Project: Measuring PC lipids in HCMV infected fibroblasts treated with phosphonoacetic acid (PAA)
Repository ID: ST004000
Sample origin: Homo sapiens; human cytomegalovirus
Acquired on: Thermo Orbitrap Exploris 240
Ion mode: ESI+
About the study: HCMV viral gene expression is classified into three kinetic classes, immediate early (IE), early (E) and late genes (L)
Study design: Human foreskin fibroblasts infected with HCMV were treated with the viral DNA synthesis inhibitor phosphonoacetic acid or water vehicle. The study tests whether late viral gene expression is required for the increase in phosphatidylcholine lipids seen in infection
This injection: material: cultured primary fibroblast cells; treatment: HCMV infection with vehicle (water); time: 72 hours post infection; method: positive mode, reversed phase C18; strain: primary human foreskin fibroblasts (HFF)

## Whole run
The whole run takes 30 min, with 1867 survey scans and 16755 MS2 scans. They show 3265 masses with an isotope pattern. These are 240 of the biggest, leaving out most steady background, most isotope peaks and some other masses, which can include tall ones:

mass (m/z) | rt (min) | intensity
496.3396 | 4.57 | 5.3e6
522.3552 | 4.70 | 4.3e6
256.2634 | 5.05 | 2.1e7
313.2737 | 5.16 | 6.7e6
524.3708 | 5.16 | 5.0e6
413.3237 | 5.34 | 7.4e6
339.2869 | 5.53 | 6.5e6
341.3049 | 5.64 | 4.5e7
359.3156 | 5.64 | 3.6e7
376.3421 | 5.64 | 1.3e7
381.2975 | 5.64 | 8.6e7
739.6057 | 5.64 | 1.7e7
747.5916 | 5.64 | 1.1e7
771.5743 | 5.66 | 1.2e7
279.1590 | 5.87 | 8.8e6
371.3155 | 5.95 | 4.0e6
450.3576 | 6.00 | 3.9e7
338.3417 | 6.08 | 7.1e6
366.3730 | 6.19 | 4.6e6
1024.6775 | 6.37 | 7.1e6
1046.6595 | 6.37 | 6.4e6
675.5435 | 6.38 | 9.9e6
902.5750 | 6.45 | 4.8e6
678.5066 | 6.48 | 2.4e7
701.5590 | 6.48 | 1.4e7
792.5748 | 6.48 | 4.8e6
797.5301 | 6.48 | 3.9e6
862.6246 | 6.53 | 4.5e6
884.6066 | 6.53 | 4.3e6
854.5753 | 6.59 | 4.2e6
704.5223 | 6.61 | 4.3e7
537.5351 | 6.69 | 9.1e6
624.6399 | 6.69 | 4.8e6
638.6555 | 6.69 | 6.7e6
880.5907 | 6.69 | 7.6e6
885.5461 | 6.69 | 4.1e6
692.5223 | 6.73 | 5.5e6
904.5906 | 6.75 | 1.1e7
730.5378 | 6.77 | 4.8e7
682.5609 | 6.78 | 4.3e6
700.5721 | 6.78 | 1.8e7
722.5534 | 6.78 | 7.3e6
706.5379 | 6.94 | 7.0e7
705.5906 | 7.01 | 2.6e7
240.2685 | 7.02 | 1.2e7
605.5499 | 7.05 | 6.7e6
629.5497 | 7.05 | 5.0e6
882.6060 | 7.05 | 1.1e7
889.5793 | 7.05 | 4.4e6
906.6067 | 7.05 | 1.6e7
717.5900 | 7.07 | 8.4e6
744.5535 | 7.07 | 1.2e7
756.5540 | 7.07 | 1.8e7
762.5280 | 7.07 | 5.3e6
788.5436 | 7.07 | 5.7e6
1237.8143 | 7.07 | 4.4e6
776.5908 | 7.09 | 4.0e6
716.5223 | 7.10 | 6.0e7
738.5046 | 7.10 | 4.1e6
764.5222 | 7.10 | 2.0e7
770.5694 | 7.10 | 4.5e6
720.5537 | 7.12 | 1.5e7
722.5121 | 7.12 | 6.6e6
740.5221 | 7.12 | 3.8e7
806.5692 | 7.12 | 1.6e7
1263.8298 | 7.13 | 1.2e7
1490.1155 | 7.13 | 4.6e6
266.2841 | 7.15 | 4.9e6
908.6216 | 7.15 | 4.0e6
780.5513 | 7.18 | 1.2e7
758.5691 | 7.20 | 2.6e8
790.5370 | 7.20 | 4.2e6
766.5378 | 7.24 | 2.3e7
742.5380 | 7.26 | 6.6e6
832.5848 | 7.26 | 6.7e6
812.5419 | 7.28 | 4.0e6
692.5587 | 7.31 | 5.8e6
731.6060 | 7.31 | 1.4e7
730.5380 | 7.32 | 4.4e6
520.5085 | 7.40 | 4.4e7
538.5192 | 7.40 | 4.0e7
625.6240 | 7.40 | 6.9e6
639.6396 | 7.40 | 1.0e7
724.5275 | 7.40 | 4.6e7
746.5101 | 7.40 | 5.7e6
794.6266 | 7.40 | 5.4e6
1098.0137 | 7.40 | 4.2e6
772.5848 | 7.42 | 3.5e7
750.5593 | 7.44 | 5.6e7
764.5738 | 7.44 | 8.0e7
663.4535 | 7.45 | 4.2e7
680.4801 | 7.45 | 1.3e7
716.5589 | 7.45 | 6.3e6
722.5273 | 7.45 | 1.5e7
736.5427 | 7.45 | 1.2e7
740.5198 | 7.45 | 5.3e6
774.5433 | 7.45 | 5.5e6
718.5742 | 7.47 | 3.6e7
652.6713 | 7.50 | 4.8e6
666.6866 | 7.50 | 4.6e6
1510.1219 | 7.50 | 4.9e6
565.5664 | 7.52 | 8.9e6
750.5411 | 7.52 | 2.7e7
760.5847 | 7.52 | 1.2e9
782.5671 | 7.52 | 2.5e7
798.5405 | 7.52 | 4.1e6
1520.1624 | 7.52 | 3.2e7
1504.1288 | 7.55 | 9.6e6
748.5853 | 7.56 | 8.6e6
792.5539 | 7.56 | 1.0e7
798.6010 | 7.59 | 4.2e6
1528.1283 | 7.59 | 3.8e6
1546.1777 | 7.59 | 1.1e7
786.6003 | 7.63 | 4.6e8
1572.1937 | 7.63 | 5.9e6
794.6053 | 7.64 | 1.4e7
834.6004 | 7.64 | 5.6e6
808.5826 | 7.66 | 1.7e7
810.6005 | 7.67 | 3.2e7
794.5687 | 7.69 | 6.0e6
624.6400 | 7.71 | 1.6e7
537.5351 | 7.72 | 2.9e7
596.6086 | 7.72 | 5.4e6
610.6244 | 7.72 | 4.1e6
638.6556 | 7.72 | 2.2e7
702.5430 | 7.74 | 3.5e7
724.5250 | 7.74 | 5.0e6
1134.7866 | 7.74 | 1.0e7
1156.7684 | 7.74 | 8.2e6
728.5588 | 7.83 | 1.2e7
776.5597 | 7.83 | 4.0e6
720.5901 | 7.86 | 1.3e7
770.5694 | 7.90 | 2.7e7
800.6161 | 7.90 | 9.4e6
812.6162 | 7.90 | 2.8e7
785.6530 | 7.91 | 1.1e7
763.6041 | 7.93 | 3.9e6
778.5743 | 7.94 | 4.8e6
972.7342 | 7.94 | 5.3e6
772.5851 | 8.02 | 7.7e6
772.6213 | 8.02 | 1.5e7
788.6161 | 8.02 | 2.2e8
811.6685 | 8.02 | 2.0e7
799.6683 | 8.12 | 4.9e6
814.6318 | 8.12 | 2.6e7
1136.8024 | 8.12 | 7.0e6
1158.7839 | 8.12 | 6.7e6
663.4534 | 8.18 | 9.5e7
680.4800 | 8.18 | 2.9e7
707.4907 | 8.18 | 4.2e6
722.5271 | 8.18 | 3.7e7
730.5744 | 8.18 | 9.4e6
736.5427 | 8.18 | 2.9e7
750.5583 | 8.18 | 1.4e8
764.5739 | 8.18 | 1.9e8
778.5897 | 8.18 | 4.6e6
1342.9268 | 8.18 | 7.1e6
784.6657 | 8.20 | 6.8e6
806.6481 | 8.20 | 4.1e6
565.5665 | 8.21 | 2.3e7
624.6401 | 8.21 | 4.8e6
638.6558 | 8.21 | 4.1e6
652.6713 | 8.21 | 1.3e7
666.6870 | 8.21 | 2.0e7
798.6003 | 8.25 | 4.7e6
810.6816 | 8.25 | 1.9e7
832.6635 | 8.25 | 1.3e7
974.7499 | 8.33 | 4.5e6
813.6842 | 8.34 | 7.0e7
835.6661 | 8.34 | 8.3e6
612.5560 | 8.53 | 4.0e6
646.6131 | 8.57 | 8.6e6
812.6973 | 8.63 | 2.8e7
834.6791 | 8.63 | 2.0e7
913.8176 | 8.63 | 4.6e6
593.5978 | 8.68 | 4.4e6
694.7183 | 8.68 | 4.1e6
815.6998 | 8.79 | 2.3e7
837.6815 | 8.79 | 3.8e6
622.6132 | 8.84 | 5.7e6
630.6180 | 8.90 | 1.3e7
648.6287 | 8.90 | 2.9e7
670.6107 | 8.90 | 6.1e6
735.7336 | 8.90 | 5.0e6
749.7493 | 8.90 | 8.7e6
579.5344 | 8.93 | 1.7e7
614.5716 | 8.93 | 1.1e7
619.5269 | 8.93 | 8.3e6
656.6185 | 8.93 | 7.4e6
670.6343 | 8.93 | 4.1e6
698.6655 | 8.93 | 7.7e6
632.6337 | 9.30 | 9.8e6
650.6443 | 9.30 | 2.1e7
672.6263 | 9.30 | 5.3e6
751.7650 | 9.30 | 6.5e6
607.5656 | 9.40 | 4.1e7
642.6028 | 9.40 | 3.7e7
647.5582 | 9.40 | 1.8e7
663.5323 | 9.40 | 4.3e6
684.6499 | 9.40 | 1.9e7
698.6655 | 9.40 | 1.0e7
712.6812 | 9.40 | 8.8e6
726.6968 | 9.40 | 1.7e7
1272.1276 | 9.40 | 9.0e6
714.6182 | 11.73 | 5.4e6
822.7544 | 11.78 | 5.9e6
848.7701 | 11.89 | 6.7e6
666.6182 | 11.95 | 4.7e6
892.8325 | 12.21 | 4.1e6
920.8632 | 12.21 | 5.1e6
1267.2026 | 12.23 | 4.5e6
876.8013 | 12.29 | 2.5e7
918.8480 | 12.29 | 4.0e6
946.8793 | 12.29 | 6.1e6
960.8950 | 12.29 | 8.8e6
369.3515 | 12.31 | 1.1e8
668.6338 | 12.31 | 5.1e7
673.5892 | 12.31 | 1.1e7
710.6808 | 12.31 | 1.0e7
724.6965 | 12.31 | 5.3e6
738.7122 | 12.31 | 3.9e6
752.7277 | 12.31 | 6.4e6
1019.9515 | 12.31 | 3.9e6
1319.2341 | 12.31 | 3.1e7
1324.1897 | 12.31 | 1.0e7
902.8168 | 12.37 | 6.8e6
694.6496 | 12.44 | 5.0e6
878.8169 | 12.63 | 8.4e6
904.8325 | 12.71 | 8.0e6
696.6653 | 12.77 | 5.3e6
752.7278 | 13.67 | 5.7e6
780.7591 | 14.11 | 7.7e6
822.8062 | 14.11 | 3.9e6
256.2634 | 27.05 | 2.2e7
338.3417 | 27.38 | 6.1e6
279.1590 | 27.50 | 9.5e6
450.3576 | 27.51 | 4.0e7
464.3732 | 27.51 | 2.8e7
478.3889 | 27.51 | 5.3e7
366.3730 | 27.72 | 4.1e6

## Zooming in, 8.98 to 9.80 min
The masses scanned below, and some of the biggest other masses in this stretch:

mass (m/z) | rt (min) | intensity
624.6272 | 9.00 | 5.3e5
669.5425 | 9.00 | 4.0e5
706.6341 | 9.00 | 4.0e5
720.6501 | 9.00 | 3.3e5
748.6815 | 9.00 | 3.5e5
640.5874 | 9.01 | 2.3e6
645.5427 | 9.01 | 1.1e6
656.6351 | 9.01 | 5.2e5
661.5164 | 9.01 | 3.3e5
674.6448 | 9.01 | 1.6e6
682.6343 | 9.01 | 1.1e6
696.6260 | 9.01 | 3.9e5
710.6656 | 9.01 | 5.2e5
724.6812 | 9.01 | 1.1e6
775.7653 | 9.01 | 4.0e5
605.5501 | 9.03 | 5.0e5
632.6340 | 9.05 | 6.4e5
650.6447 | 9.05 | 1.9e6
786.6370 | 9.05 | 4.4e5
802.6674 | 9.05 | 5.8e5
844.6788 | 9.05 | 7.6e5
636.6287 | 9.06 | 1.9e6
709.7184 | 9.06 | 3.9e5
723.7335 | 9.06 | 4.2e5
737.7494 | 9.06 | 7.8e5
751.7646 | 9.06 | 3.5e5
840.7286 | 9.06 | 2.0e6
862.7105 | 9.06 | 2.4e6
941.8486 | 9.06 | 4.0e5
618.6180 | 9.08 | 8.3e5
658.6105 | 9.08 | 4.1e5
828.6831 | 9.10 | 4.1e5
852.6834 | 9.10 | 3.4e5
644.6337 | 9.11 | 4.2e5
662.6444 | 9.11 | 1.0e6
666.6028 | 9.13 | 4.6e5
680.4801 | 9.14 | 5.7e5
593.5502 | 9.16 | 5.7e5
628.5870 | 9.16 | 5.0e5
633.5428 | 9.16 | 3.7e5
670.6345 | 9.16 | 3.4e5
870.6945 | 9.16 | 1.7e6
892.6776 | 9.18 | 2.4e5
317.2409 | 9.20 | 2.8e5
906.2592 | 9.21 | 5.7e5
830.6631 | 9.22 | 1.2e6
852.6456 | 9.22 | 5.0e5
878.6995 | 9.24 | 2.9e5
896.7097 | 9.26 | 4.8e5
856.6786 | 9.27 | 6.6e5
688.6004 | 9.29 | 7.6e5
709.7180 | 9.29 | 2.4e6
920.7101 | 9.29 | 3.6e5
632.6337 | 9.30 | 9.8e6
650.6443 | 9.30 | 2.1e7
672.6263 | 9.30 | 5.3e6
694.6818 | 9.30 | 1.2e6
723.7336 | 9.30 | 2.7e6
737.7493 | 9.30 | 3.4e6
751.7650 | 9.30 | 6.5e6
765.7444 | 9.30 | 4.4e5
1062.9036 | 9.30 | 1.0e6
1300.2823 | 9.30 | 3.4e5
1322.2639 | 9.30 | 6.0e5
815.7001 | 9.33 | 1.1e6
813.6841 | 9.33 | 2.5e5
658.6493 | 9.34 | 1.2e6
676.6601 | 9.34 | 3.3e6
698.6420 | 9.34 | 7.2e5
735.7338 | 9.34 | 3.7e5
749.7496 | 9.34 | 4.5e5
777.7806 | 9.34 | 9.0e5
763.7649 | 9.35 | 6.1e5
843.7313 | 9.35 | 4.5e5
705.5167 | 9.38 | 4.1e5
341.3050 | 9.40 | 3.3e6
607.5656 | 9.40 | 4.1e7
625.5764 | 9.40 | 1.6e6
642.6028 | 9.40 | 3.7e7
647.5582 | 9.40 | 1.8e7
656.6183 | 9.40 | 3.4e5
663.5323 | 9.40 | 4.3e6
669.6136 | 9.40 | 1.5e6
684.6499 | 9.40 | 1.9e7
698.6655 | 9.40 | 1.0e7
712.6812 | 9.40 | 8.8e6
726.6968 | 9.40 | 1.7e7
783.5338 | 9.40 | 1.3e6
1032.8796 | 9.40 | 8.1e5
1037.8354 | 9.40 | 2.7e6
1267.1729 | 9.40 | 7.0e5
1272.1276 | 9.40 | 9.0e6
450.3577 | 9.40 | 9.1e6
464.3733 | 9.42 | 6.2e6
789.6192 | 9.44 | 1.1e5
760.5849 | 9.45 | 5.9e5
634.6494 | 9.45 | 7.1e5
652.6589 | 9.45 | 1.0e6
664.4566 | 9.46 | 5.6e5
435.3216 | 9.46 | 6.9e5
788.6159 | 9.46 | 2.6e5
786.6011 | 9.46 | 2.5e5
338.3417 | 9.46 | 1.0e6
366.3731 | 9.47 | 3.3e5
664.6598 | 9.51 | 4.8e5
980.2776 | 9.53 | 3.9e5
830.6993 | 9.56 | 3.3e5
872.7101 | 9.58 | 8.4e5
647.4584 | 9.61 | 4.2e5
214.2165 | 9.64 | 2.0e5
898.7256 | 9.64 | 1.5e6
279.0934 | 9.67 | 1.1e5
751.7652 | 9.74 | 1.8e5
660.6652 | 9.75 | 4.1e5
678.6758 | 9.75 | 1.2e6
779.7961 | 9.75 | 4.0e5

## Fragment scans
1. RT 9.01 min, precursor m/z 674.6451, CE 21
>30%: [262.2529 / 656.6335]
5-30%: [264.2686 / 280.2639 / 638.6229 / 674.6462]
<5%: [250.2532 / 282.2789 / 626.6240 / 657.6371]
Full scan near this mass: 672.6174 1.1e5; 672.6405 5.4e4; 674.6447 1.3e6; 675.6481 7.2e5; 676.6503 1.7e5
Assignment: A weak lead: Cer 44:3;O2, C44H83NO3, [M+H]+.
Annotated peaks:
250.2532 C17H32N+
262.2529 C18H32N+
264.2686 C18H34N+
280.2639 C18H34NO+
282.2789 C18H36NO+
638.6229 C44H80NO+ (2 H2O lost)
656.6335 C44H82NO2+ (H2O lost)
674.6462 C44H84NO3+ (precursor)

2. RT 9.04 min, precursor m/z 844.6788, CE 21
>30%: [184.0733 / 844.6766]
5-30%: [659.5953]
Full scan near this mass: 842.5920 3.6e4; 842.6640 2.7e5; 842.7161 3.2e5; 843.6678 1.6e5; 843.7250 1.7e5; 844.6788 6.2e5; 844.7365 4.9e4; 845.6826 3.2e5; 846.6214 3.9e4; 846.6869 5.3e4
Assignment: PC 40:1, C48H94NO8P, [M+H]+; phosphatidylcholine by its class-specific fragments.
Annotated peaks:
184.0733 C5H15NO4P+
659.5953 C43H79O4+
844.6766 C48H95NO8P+ (precursor)

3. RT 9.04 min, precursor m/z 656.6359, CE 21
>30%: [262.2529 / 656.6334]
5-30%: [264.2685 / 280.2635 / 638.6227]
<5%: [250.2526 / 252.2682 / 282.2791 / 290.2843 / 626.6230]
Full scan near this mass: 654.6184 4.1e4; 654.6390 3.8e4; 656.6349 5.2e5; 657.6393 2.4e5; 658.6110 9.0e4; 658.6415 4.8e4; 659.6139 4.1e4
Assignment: Appears at about the same time as scan 1, and together they fit one molecule, C44H83NO3, as [M+H]+ there and [M+H-H2O]+ here. The ion is then C44H82NO2+.
Annotated peaks:
250.2526 C17H32N+
262.2529 C18H32N+
264.2685 C18H34N+
280.2635 C18H34NO+
282.2791 C18H36NO+
290.2843 C20H36N+
626.6230 C43H80NO+ (CH2O lost)
638.6227 C44H80NO+ (H2O lost)
656.6334 C44H82NO2+ (precursor)

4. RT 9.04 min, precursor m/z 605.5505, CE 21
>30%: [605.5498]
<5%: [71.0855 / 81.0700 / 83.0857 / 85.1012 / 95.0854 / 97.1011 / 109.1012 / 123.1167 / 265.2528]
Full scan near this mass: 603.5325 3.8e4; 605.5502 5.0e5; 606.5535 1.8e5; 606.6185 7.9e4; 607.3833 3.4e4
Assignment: Composition C39H73O4+; not identified further. Likely class: Glycerolipids.
Annotated peaks:
71.0855 C5H11+
81.0700 C6H9+
83.0857 C6H11+
85.1012 C6H13+
95.0854 C7H11+
97.1011 C7H13+
109.1012 C8H13+
123.1167 C9H15+
265.2528 C18H33O+
605.5498 C39H73O4+ (precursor)

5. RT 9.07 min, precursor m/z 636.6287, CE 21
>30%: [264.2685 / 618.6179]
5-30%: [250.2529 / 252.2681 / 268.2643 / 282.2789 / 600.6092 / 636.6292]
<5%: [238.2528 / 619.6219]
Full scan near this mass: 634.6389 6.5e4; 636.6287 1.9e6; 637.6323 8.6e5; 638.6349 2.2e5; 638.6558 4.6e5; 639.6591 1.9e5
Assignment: ceramide; Cer 41:1;O2; C41H81NO3; [M+H]+.
Annotated peaks:
250.2529 C17H32N+
252.2681 C17H34N+
264.2685 C18H34N+
268.2643 C17H34NO+
282.2789 C18H36NO+
600.6092 C41H78NO+ (2 H2O lost)
618.6179 C41H80NO2+ (H2O lost)
636.6292 C41H82NO3+ (precursor)

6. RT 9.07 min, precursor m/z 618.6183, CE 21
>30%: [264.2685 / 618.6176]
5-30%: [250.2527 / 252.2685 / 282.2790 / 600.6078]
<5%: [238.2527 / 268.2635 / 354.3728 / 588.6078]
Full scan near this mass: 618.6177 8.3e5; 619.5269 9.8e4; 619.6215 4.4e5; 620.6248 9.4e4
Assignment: Appears at about the same time as scan 5, and the two masses fit one molecule, C41H81NO3, as [M+H]+ there and [M+H-H2O]+ here. The ion is then C41H80NO2+.
Annotated peaks:
238.2527 C16H32N+
250.2527 C17H32N+
252.2685 C17H34N+
264.2685 C18H34N+
268.2635 C17H34NO+
282.2790 C18H36NO+
600.6078 C41H78NO+ (H2O lost)
618.6176 C41H80NO2+ (precursor)

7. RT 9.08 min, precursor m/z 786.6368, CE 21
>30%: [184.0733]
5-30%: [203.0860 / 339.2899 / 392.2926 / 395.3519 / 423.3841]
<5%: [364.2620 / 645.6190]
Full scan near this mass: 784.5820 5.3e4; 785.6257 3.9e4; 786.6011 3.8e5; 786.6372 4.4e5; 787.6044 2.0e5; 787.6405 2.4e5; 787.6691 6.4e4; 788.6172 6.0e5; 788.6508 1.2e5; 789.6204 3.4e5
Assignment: Composition C45H89NO7P+; not identified further. Likely class: Glycerophospholipids.
Annotated peaks:
184.0733 C5H15NO4P+
203.0860 C16H11+
339.2899 C21H39O3+
392.2926 C20H43NO4P+
395.3519 C25H47O3+
423.3841 C27H51O3+

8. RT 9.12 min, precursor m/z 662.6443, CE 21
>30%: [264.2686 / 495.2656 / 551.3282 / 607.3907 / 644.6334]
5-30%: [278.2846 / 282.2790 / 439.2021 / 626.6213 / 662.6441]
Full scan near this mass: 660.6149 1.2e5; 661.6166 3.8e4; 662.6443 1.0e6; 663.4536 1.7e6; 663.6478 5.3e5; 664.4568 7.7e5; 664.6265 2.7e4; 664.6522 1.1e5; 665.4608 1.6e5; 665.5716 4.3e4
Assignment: Fragments are those of a ceramide. Mass fits Cer 18:1;O2/25:1, C43H83NO3, as [M+H]+.
Annotated peaks:
264.2686 C18H34N+
278.2846 C19H36N+
282.2790 C18H36NO+
644.6334 C43H82NO2+ (H2O lost)
662.6441 C43H84NO3+ (precursor)

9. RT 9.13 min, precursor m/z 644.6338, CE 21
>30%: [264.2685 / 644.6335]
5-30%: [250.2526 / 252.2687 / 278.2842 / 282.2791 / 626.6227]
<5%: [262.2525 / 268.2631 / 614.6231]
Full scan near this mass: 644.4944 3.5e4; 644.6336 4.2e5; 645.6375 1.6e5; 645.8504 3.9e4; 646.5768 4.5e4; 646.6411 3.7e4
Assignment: Elutes with scan 8, and the two masses fit one molecule, C43H83NO3, as [M+H]+ there and [M+H-H2O]+ here. The ion is then C43H82NO2+.
Annotated peaks:
250.2526 C17H32N+
252.2687 C17H34N+
264.2685 C18H34N+
278.2842 C19H36N+
282.2791 C18H36NO+
626.6227 C43H80NO+ (H2O lost)
644.6335 C43H82NO2+ (precursor)

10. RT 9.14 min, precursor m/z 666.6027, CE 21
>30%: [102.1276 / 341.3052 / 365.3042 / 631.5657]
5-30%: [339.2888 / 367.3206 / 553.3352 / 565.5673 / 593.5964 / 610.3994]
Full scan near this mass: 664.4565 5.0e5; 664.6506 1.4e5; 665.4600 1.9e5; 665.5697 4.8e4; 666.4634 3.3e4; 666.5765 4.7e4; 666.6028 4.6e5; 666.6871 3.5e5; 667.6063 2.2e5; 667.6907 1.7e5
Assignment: Composition C41H80NO5+; not identified further.
Annotated peaks:
339.2888 C21H39O3+
341.3052 C21H41O3+
365.3042 C23H41O3+
367.3206 C23H43O3+
631.5657 C41H75O4+ (H2O + NH3 lost)

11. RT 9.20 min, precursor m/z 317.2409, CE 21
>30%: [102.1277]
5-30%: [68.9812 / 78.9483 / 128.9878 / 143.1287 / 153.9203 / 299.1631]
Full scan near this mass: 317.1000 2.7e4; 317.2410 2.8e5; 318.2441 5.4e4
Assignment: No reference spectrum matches. Formula: undetermined.

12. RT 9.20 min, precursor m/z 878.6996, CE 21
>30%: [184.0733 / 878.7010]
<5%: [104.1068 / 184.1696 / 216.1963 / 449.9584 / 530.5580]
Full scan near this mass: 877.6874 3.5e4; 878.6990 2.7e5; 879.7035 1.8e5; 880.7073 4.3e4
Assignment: ether phosphatidylcholine; PC O-44:5; C52H96NO7P; [M+H]+.
Annotated peaks:
184.0733 C5H15NO4P+
878.7010 C52H97NO7P+ (precursor)

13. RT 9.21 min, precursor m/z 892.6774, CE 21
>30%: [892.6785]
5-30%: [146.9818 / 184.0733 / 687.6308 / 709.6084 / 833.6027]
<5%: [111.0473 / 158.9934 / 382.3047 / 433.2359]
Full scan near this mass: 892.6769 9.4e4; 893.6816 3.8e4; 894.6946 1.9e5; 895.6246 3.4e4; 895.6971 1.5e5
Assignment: Likely formula C50H96NO8P ([M+Na]+, ion C50H96NNaO8P+).
Annotated peaks:
146.9818 C2H5NaO4P+
833.6027 C47H87NaO8P+ (C3H9N lost)
892.6785 C50H96NNaO8P+ (precursor)

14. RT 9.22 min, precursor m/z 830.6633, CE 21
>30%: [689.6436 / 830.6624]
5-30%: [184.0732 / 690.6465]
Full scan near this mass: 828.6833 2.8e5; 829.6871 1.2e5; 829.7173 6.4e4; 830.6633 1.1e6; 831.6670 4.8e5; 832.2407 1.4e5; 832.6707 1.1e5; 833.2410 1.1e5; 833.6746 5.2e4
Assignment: Composition C47H93NO8P+; not identified further.
Annotated peaks:
184.0732 C5H15NO4P+
689.6436 C45H85O4+ (C2H8NO4P lost)
830.6624 C47H93NO8P+ (precursor)

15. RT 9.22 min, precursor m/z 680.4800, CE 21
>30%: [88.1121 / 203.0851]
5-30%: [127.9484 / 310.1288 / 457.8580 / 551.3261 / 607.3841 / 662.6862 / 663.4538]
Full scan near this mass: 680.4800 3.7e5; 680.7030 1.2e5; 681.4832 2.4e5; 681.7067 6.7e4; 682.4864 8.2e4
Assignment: Composition C42H67NO4P+; not identified further. Another ion of the same compound would help confirm this.
Annotated peaks:
203.0851 C16H11+
663.4538 C42H64O4P+ (NH3 lost)

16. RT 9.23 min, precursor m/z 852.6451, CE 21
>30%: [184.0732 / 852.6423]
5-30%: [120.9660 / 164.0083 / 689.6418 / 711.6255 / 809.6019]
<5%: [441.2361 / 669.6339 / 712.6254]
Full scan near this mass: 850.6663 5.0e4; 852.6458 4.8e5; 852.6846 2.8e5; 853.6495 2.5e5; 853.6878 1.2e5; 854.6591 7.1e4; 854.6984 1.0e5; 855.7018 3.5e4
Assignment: Composition C47H92NNaO8P+; not identified further.
Annotated peaks:
164.0083 C2H8NNaO4P+
689.6418 C43H86NaO4+ (C4H6NO4P lost)
711.6255 C45H84NaO4+ (C2H8NO4P lost)
809.6019 C45H87NaO8P+ (C2H5N lost)
852.6423 C47H92NNaO8P+ (precursor)

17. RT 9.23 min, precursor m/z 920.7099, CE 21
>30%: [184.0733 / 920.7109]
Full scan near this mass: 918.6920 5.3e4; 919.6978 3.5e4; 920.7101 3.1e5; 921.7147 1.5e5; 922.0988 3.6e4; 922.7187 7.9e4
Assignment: Fragments are those of a phosphatidylcholine. Mass fits PC 46:5, C54H98NO8P, as [M+H]+.
Annotated peaks:
184.0733 C5H15NO4P+
920.7109 C54H99NO8P+ (precursor)

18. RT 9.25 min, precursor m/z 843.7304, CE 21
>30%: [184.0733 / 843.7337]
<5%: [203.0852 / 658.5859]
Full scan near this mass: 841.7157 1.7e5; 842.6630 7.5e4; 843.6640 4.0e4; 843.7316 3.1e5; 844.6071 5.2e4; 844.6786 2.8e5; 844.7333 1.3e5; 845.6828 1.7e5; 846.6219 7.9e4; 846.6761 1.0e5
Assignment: SM 44:1;O2, C49H99N2O6P, [M+H]+; sphingomyelin by its class-specific fragments. Only the total of carbons and double bonds is known.
Annotated peaks:
184.0733 C5H15NO4P+
203.0852 C16H11+
843.7337 C49H100N2O6P+ (precursor)

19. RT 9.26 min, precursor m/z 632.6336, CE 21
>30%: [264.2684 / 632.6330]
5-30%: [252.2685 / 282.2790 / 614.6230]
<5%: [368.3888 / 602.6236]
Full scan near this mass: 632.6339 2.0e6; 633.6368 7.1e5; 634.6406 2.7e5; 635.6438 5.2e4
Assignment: Composition C42H82NO2+; not identified further.
Annotated peaks:
252.2685 C17H34N+
264.2684 C18H34N+
282.2790 C18H36NO+
614.6230 C42H80NO+ (H2O lost)
632.6330 C42H82NO2+ (precursor)

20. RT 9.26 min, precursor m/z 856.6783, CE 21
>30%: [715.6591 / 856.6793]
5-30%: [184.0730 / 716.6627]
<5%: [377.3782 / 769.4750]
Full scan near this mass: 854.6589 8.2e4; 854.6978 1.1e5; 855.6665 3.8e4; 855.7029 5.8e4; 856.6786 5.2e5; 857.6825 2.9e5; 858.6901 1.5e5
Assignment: Composition C49H95NO8P+; not identified further.
Annotated peaks:
184.0730 C5H15NO4P+
715.6591 C47H87O4+ (C2H8NO4P lost)
856.6793 C49H95NO8P+ (precursor)

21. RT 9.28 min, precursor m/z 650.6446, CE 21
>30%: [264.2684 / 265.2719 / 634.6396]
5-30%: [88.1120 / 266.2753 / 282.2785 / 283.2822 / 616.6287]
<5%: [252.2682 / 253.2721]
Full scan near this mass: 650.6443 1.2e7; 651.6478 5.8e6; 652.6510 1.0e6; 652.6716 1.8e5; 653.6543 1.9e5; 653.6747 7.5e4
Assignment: Fragments are those of a ceramide. Mass fits Cer 18:1;O2/24:0, C42H83NO3, as [M+H]+.
Annotated peaks:
88.1120 C5H14N+
264.2684 C18H34N+
282.2785 C18H36NO+

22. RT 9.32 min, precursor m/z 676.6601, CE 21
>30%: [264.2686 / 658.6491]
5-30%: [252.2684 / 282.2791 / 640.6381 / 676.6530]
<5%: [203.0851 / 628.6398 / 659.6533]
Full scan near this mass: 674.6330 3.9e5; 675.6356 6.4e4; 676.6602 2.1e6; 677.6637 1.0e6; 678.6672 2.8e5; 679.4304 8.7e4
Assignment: Lipid: Cer 18:1;O2/26:1 (C44H85NO3, [M+H]+). Double-bond positions are not determined.
Annotated peaks:
252.2684 C17H34N+
264.2686 C18H34N+
282.2791 C18H36NO+
628.6398 C43H82NO+ (CH4O2 lost)
640.6381 C44H82NO+ (2 H2O lost)
658.6491 C44H84NO2+ (H2O lost)
676.6530 C44H86NO3+ (precursor)

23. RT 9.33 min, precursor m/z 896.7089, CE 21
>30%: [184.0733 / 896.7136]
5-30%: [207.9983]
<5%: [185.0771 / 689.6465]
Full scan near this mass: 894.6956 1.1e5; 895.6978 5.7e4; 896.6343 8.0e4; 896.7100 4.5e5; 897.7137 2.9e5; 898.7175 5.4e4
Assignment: phosphatidylcholine; PC 44:3; C52H98NO8P; [M+H]+.
Annotated peaks:
184.0733 C5H15NO4P+
896.7136 C52H99NO8P+ (precursor)

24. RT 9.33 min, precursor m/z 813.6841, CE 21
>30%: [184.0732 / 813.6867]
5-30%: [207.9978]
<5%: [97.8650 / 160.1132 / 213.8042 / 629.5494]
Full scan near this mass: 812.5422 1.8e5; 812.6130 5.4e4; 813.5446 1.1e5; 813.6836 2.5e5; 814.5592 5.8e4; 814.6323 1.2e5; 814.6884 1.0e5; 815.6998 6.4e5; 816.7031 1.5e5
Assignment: Level 3: SM 42:2;O2 | C47H93N2O6P | [M+H]+. Only the total of carbons and double bonds is known.
Annotated peaks:
184.0732 C5H15NO4P+
813.6867 C47H94N2O6P+ (precursor)

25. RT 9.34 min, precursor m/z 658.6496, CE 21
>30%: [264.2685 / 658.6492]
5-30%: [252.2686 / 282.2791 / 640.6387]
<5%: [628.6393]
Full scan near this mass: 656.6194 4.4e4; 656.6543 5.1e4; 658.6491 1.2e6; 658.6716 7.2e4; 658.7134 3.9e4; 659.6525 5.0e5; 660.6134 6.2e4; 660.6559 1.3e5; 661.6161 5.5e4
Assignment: Elutes with scan 22, and the two masses fit one molecule, C44H85NO3, as [M+H]+ there and [M+H-H2O]+ here. So this ion is probably C44H84NO2+.
Annotated peaks:
252.2686 C17H34N+
264.2685 C18H34N+
282.2791 C18H36NO+
640.6387 C44H82NO+ (H2O lost)
658.6492 C44H84NO2+ (precursor)

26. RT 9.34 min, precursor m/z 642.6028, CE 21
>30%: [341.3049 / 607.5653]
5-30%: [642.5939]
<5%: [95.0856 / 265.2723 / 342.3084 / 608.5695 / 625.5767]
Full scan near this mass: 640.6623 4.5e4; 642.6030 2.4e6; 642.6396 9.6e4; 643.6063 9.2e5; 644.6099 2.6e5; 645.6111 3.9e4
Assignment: DG 18:0_18:0, C39H76O5, [M+NH4]+; diacylglycerol by its class-specific fragments.
Annotated peaks:
341.3049 C21H41O3+
607.5653 C39H75O4+ (H2O + NH3 lost)

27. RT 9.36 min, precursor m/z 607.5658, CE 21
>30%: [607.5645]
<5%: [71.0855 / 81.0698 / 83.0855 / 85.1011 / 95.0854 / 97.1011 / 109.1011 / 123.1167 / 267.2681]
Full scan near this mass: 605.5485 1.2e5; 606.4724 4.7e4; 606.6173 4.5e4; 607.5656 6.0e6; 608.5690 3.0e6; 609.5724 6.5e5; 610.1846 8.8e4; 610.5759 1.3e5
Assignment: Elutes with scan 26, whose fragments include this mass, so it may be a piece formed before the scan. From this scan alone: Composition C39H75O4+; not identified further.
Annotated peaks:
71.0855 C5H11+
81.0698 C6H9+
83.0855 C6H11+
85.1011 C6H13+
95.0854 C7H11+
97.1011 C7H13+
109.1011 C8H13+
123.1167 C9H15+
267.2681 C18H35O+
607.5645 C39H75O4+ (precursor)

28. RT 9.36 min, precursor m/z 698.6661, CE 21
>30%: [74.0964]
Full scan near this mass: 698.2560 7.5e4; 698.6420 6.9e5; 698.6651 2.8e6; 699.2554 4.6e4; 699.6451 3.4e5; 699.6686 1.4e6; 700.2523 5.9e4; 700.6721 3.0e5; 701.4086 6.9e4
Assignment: Tentative composition C43H88NO5+.
Annotated peaks:
74.0964 C4H12N+

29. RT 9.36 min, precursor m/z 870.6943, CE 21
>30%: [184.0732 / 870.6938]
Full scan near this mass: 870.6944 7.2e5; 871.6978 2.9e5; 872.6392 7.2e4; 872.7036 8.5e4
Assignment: Comes out with scan 13, and together they fit one molecule, C50H96NO8P, as [M+Na]+ there and [M+H]+ here. [M+H]+ of PC 42:2, C50H96NO8P.
Annotated peaks:
184.0732 C5H15NO4P+
870.6938 C50H97NO8P+ (precursor)

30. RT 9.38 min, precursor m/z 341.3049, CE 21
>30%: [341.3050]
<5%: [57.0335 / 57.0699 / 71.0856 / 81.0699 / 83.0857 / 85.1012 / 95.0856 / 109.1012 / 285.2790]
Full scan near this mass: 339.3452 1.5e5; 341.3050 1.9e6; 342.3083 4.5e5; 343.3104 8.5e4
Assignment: Appears at about the same time as scan 26, which has this ion among its fragments, so it may be a piece broken off in the ion source. Going by this scan only: Composition C21H41O3+; not identified further.
Annotated peaks:
57.0335 C3H5O+
57.0699 C4H9+
71.0856 C5H11+
81.0699 C6H9+
83.0857 C6H11+
85.1012 C6H13+
95.0856 C7H11+
109.1012 C8H13+
285.2790 C18H37O2+ (C3H4O lost)
341.3050 C21H41O3+ (precursor)

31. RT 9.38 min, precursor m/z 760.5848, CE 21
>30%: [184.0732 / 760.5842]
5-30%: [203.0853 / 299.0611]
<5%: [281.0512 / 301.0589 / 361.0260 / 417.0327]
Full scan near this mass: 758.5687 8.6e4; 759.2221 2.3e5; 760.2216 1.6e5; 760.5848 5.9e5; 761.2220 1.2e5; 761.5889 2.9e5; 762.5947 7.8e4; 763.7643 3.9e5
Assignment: Lipid: PC 34:1 (C42H82NO8P, [M+H]+).
Annotated peaks:
184.0732 C5H15NO4P+
203.0853 C16H11+
760.5842 C42H83NO8P+ (precursor)

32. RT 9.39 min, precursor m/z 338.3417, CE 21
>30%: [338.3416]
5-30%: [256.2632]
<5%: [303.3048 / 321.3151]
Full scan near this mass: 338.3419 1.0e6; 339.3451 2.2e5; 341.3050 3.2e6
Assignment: Composition C22H44NO+; not identified further.
Annotated peaks:
256.2632 C16H34NO+ (C6H10 lost)
303.3048 C22H39+ (H2O + NH3 lost)
321.3151 C22H41O+ (NH3 lost)
338.3416 C22H44NO+ (precursor)
Chance of each structure for C22H43NO [M+H]+:
N-cyclohexylhexadecanamide, CCCCCCCCCCCCCCCC(=O)NC1CCCCC1, p=0.13
something else, p=0.87

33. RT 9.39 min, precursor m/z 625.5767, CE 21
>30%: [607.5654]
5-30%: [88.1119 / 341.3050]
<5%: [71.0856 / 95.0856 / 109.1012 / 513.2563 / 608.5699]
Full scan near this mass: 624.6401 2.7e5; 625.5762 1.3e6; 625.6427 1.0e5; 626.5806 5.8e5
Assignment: Appears at about the same time as scan 26, and together they fit one molecule, C39H76O5, as [M+NH4]+ there and [M+H]+ here. That would make the ion C39H77O5+.
Annotated peaks:
341.3050 C21H41O3+
607.5654 C39H75O4+ (H2O lost)

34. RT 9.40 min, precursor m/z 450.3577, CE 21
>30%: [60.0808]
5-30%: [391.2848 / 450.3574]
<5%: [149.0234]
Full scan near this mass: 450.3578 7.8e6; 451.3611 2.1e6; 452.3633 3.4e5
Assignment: Composition C27H48NO4+; not identified further.
Annotated peaks:
60.0808 C3H10N+
391.2848 C24H39O4+ (C3H9N lost)
450.3574 C27H48NO4+ (precursor)

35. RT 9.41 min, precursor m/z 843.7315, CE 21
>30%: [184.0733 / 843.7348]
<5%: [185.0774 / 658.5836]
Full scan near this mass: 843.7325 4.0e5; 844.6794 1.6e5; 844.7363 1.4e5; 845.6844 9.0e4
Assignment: SM 44:1;O2, C49H99N2O6P, [M+H]+; sphingomyelin by its class-specific fragments. Sum composition; the individual chains are not resolved.
Annotated peaks:
184.0733 C5H15NO4P+
843.7348 C49H100N2O6P+ (precursor)

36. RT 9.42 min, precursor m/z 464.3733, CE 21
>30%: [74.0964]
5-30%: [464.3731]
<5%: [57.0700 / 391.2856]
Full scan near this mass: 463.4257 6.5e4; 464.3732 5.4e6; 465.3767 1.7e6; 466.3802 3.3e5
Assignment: Tentative composition C28H50NO4+.
Annotated peaks:
74.0964 C4H12N+
464.3731 C28H50NO4+ (precursor)

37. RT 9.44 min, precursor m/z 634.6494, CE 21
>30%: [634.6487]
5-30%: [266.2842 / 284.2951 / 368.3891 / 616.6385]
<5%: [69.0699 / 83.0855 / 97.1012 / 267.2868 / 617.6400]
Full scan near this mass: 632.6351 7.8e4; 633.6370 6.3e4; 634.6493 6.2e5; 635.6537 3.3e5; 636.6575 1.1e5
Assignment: Composition C42H84NO2+; not identified further.
Annotated peaks:
266.2842 C18H36N+
284.2951 C18H38NO+
368.3891 C24H50NO+
616.6385 C42H82NO+ (H2O lost)
634.6487 C42H84NO2+ (precursor)

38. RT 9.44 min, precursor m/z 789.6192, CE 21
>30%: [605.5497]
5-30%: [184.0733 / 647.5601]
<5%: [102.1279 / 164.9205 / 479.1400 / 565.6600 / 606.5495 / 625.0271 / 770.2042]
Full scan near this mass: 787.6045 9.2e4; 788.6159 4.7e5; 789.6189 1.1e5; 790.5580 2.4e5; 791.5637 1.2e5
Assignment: [M+H]+ of PC 36:1, C44H86NO8P. The selected precursor is its M+1 isotope peak.

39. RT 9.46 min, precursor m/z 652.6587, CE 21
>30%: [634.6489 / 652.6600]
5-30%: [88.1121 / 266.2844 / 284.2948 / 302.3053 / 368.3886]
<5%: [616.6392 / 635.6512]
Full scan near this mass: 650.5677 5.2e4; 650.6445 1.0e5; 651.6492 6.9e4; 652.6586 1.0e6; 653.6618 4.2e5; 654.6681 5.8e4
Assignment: C42H85NO3, seen as [M+H]+: Cer 42:0;O2.
Annotated peaks:
266.2844 C18H36N+
284.2948 C18H38NO+
302.3053 C18H40NO2+
368.3886 C24H50NO+
616.6392 C42H82NO+ (2 H2O lost)
634.6489 C42H84NO2+ (H2O lost)
652.6600 C42H86NO3+ (precursor)

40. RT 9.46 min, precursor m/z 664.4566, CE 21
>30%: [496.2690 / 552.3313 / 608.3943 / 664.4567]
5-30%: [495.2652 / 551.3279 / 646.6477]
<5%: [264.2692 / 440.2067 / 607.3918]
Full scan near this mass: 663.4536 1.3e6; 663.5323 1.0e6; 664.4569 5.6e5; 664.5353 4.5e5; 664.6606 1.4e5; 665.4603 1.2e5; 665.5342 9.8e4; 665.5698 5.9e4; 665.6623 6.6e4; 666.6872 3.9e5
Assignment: Composition C42H64O4P+; not identified further. The selected precursor is its M+1 isotope peak. The spectrum may be mixed.

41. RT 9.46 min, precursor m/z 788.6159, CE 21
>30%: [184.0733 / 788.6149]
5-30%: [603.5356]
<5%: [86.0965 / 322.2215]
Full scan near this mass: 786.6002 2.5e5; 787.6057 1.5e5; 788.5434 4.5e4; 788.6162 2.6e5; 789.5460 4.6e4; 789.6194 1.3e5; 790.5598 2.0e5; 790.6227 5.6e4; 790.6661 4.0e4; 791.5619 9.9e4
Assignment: PC 36:1, C44H86NO8P, [M+H]+; phosphatidylcholine by its class-specific fragments.
Annotated peaks:
184.0733 C5H15NO4P+
603.5356 C39H71O4+
788.6149 C44H87NO8P+ (precursor)

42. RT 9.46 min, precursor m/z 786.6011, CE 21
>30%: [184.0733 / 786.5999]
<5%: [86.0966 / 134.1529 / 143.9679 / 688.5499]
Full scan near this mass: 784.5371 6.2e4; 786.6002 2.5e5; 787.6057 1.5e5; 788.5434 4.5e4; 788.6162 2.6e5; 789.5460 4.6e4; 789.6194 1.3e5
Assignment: Lipid: PC 36:2 (C44H84NO8P, [M+H]+).
Annotated peaks:
184.0733 C5H15NO4P+
786.5999 C44H85NO8P+ (precursor)

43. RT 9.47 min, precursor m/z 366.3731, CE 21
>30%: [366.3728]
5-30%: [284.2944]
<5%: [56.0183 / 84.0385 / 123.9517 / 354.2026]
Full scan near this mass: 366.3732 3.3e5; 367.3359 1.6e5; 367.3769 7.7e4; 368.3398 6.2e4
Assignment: Composition C24H48NO+; not identified further.
Annotated peaks:
284.2944 C18H38NO+ (C6H10 lost)
366.3728 C24H48NO+ (precursor)
Chance of each structure for C24H47NO [M+H]+:
N-cyclohexyloctadecanamide, CCCCCCCCCCCCCCCCCC(=O)NC1CCCCC1, p=0.14
something else, p=0.86

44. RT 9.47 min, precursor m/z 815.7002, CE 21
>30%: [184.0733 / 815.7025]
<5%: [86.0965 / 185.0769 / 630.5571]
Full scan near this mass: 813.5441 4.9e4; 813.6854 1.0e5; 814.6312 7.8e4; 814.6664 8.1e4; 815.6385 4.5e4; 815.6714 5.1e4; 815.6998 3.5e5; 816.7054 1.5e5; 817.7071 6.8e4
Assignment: sphingomyelin; SM 42:1;O2; C47H95N2O6P; [M+H]+.
Annotated peaks:
184.0733 C5H15NO4P+
815.7025 C47H96N2O6P+ (precursor)

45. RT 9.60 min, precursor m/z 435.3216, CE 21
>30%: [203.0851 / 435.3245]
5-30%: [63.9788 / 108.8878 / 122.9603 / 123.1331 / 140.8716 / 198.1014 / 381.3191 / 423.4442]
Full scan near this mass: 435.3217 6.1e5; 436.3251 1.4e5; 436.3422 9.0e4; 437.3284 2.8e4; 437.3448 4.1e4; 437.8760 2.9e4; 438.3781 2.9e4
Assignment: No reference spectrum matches. Ranked ion formulas (unconfirmed): C25H43N2O4+ 0.25.

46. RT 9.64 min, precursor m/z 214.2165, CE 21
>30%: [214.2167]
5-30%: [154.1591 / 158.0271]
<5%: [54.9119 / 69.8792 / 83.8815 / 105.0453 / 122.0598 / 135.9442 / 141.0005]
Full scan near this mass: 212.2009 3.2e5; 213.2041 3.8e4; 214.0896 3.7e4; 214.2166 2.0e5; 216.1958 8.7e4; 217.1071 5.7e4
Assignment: Tentative composition C13H28NO+. This spectrum alone may not be enough to confirm it.
Annotated peaks:
154.1591 C10H20N+ (C3H8O lost)
214.2167 C13H28NO+ (precursor)

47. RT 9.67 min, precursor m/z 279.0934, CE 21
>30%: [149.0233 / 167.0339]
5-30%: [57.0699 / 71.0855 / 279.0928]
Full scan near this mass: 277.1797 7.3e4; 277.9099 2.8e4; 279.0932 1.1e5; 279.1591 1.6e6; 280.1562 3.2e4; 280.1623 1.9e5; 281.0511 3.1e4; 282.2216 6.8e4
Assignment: Tentative composition C18H16OP+. This spectrum alone may not be enough to confirm it. Much of the strong signal is not assigned to this ion. The spectrum may be mixed.

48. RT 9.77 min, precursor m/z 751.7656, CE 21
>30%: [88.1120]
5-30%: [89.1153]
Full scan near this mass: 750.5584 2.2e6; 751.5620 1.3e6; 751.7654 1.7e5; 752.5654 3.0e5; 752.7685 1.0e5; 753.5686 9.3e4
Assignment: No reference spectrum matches. Ranked ion formulas (unconfirmed): C48H99N2O3+ 0.18. The spectrum may be mixed.

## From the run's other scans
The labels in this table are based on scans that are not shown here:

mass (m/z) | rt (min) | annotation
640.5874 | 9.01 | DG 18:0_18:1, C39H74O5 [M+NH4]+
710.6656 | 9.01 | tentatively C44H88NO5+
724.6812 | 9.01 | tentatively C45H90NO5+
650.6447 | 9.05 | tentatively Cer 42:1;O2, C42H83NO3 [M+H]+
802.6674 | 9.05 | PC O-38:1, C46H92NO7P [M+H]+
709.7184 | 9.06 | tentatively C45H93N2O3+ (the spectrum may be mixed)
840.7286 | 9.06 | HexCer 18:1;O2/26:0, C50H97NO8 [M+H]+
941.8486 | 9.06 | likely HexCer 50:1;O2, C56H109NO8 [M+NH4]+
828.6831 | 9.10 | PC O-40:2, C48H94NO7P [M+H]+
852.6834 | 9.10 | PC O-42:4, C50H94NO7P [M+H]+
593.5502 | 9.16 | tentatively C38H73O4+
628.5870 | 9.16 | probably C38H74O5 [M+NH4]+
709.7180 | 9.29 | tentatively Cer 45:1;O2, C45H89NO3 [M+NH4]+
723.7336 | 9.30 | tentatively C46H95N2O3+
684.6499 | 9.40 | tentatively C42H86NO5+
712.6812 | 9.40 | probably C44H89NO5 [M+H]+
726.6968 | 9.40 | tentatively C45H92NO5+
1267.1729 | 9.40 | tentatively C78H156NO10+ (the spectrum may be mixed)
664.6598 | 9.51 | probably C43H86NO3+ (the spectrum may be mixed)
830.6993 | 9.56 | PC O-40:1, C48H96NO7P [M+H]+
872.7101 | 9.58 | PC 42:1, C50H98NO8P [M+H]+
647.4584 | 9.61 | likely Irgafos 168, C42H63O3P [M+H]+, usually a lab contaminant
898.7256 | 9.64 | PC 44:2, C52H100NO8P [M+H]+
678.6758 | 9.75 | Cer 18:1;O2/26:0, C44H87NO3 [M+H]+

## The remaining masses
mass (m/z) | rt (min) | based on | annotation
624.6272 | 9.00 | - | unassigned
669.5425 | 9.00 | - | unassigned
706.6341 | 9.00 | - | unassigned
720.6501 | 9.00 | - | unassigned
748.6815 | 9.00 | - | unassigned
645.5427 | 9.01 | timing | probably [M+Na]+ of the molecule that gives 640.5874 (DG 18:0_18:1)
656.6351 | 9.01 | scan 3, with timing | probably [M+H-H2O]+ of the molecule that gives 674.6448 (tentatively Cer 44:3;O2)
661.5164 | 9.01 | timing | probably [M+K]+ of the molecule that gives 640.5874 (DG 18:0_18:1)
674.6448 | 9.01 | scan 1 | tentatively Cer 44:3;O2, C44H83NO3 [M+H]+
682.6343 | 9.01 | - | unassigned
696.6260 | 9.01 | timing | probably [M+Na]+ of the molecule that gives 674.6448 (tentatively Cer 44:3;O2)
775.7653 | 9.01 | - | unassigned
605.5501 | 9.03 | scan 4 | C39H73O4+
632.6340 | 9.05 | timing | probably [M+H-H2O]+ of the molecule that gives 650.6447 (tentatively Cer 42:1;O2)
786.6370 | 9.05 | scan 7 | C45H89NO7P+
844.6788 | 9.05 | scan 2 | PC 40:1, C48H94NO8P [M+H]+
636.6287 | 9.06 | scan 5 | Cer 41:1;O2, C41H81NO3 [M+H]+
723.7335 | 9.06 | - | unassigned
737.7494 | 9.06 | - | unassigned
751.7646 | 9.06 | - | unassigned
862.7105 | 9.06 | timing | probably [M+Na]+ of the molecule that gives 840.7286 (HexCer 18:1;O2/26:0)
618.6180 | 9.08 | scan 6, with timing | probably [M+H-H2O]+ of the molecule that gives 636.6287 (Cer 41:1;O2)
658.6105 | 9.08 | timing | probably [M+Na]+ of the molecule that gives 636.6287 (Cer 41:1;O2)
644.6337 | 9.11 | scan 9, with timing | probably [M+H-H2O]+ of the molecule that gives 662.6444 (Cer 18:1;O2/25:1)
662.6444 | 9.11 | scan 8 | Cer 18:1;O2/25:1, C43H83NO3 [M+H]+
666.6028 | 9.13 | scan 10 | C41H80NO5+
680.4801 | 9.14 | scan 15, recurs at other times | probably C42H67NO4P+ (perhaps background, or a peak's tail)
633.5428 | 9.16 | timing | probably [M+Na]+ of the molecule that gives 628.5870 (C38H74O5)
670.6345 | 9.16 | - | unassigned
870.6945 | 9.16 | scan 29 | PC 42:2, C50H96NO8P [M+H]+
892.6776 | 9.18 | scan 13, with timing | probably [M+Na]+ of the molecule that gives 870.6945 (PC 42:2)
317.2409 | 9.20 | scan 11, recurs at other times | unassigned (perhaps background, or a peak's tail)
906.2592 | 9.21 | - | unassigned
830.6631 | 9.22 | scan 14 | C47H93NO8P+
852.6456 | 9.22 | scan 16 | C47H92NNaO8P+
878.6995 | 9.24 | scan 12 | PC O-44:5, C52H96NO7P [M+H]+
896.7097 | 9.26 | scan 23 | PC 44:3, C52H98NO8P [M+H]+
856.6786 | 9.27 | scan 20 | C49H95NO8P+
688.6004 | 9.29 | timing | probably [M+K]+ of the molecule that gives 650.6443 (Cer 18:1;O2/24:0)
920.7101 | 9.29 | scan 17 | PC 46:5, C54H98NO8P [M+H]+
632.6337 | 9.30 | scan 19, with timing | probably [M+H-H2O]+ of the molecule that gives 650.6443 (Cer 18:1;O2/24:0)
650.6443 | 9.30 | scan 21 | Cer 18:1;O2/24:0, C42H83NO3 [M+H]+
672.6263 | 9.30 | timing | probably [M+Na]+ of the molecule that gives 650.6443 (Cer 18:1;O2/24:0)
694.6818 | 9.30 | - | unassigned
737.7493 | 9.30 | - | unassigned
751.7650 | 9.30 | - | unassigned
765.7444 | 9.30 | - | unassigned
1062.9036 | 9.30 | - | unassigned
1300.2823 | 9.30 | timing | probably [2M+H]+ of the molecule that gives 650.6443 (Cer 18:1;O2/24:0)
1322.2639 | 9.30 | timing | probably [2M+Na]+ of the molecule that gives 650.6443 (Cer 18:1;O2/24:0)
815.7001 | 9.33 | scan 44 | SM 42:1;O2, C47H95N2O6P [M+H]+
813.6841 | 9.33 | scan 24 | SM 42:2;O2, C47H93N2O6P [M+H]+
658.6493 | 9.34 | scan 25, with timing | probably [M+H-H2O]+ of the molecule that gives 676.6601 (Cer 18:1;O2/26:1)
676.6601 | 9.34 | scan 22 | Cer 18:1;O2/26:1, C44H85NO3 [M+H]+
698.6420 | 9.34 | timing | probably [M+Na]+ of the molecule that gives 676.6601 (Cer 18:1;O2/26:1)
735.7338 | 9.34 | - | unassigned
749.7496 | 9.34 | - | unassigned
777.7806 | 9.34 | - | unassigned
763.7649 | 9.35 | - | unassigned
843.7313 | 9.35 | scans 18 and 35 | SM 44:1;O2, C49H99N2O6P [M+H]+
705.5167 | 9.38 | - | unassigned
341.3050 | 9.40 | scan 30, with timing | C21H41O3+, probably an in-source fragment of the molecule that gives 642.6028 (DG 18:0_18:0)
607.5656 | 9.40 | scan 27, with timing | C39H75O4+, probably an in-source fragment of the molecule that gives 642.6028 (DG 18:0_18:0)
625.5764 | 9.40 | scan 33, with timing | probably [M+H]+ of the molecule that gives 642.6028 (DG 18:0_18:0)
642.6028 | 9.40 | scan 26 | DG 18:0_18:0, C39H76O5 [M+NH4]+
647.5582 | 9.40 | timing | probably [M+Na]+ of the molecule that gives 642.6028 (DG 18:0_18:0)
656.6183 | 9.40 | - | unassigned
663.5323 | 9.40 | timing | probably [M+K]+ of the molecule that gives 642.6028 (DG 18:0_18:0)
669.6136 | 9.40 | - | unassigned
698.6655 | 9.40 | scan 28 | tentatively C43H88NO5+
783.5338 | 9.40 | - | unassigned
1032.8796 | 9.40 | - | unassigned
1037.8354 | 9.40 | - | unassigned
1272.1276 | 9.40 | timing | probably [2M+Na]+ of the molecule that gives 642.6028 (DG 18:0_18:0)
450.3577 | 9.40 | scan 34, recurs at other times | C27H48NO4+ (perhaps background, or a peak's tail)
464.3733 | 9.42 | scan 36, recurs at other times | tentatively C28H50NO4+ (perhaps background, or a peak's tail)
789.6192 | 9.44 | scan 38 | perhaps an isotope peak of C44H87NO8P+
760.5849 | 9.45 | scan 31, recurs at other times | PC 34:1, C42H82NO8P [M+H]+ (perhaps background, or a peak's tail)
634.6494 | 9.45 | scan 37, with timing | probably [M+H-H2O]+ of the molecule that gives 652.6589 (putatively Cer 42:0;O2)
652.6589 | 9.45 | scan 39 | putatively Cer 42:0;O2, C42H85NO3 [M+H]+
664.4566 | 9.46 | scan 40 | perhaps an isotope peak of C42H64O4P+
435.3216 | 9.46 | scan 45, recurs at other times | unassigned (perhaps background, or a peak's tail)
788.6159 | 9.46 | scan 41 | PC 36:1, C44H86NO8P [M+H]+
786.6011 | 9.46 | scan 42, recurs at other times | PC 36:2, C44H84NO8P [M+H]+ (perhaps background, or a peak's tail)
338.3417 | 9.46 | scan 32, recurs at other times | C22H44NO+ (perhaps background, or a peak's tail)
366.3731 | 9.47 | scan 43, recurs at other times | C24H48NO+ (perhaps background, or a peak's tail)
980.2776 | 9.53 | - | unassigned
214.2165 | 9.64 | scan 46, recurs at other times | tentatively C13H28NO+ (perhaps background, or a peak's tail)
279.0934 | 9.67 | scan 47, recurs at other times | tentatively C18H16OP+ (the spectrum may be mixed) (perhaps background, or a peak's tail)
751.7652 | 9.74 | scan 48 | unassigned
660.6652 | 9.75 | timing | probably [M+H-H2O]+ of the molecule that gives 678.6758 (Cer 18:1;O2/26:0)
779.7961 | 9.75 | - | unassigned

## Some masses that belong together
- At 9.01 min, 3 masses probably come from one molecule, DG 18:0_18:1 (C39H74O5): 640.5874 [M+NH4]+, 645.5427 [M+Na]+ and 661.5164 [M+K]+.
- At 9.01 min, 3 masses probably come from one molecule, tentatively Cer 44:3;O2 (C44H83NO3): 674.6448 [M+H]+, 696.6260 [M+Na]+ and 656.6351 [M+H-H2O]+.
- At 9.05 min, 2 masses probably come from one molecule, tentatively Cer 42:1;O2 (C42H83NO3): 650.6447 [M+H]+ and 632.6340 [M+H-H2O]+.
- At 9.06 min, 3 masses probably come from one molecule, Cer 41:1;O2 (C41H81NO3): 636.6287 [M+H]+, 658.6105 [M+Na]+ and 618.6180 [M+H-H2O]+.
- At 9.06 min, 2 masses probably come from one molecule, HexCer 18:1;O2/26:0 (C50H97NO8): 840.7286 [M+H]+ and 862.7105 [M+Na]+.
- At 9.11 min, 2 masses probably come from one molecule, Cer 18:1;O2/25:1 (C43H83NO3): 662.6444 [M+H]+ and 644.6337 [M+H-H2O]+.
- At 9.16 min, 2 masses probably come from one molecule, PC 42:2 (C50H96NO8P): 870.6945 [M+H]+ and 892.6776 [M+Na]+.
- At 9.16 min, 2 masses probably come from one molecule, C38H74O5: 628.5870 [M+NH4]+ and 633.5428 [M+Na]+.
- At 9.30 min, 6 masses probably come from one molecule, Cer 18:1;O2/24:0 (C42H83NO3): 650.6443 [M+H]+, 672.6263 [M+Na]+, 688.6004 [M+K]+, 632.6337 [M+H-H2O]+, 1300.2823 [2M+H]+ and 1322.2639 [2M+Na]+.
- At 9.34 min, 3 masses probably come from one molecule, Cer 18:1;O2/26:1 (C44H85NO3): 676.6601 [M+H]+, 698.6420 [M+Na]+ and 658.6493 [M+H-H2O]+.
- At 9.40 min, 7 masses probably come from one molecule, DG 18:0_18:0 (C39H76O5): 642.6028 [M+NH4]+, 625.5764 [M+H]+, 647.5582 [M+Na]+, 663.5323 [M+K]+, 1272.1276 [2M+Na]+, 341.3050 fragment and 607.5656 fragment.
- At 9.45 min, 2 masses probably come from one molecule, putatively Cer 42:0;O2 (C42H85NO3): 652.6589 [M+H]+ and 634.6494 [M+H-H2O]+.
- At 9.75 min, 2 masses probably come from one molecule, Cer 18:1;O2/26:0 (C44H87NO3): 678.6758 [M+H]+ and 660.6652 [M+H-H2O]+.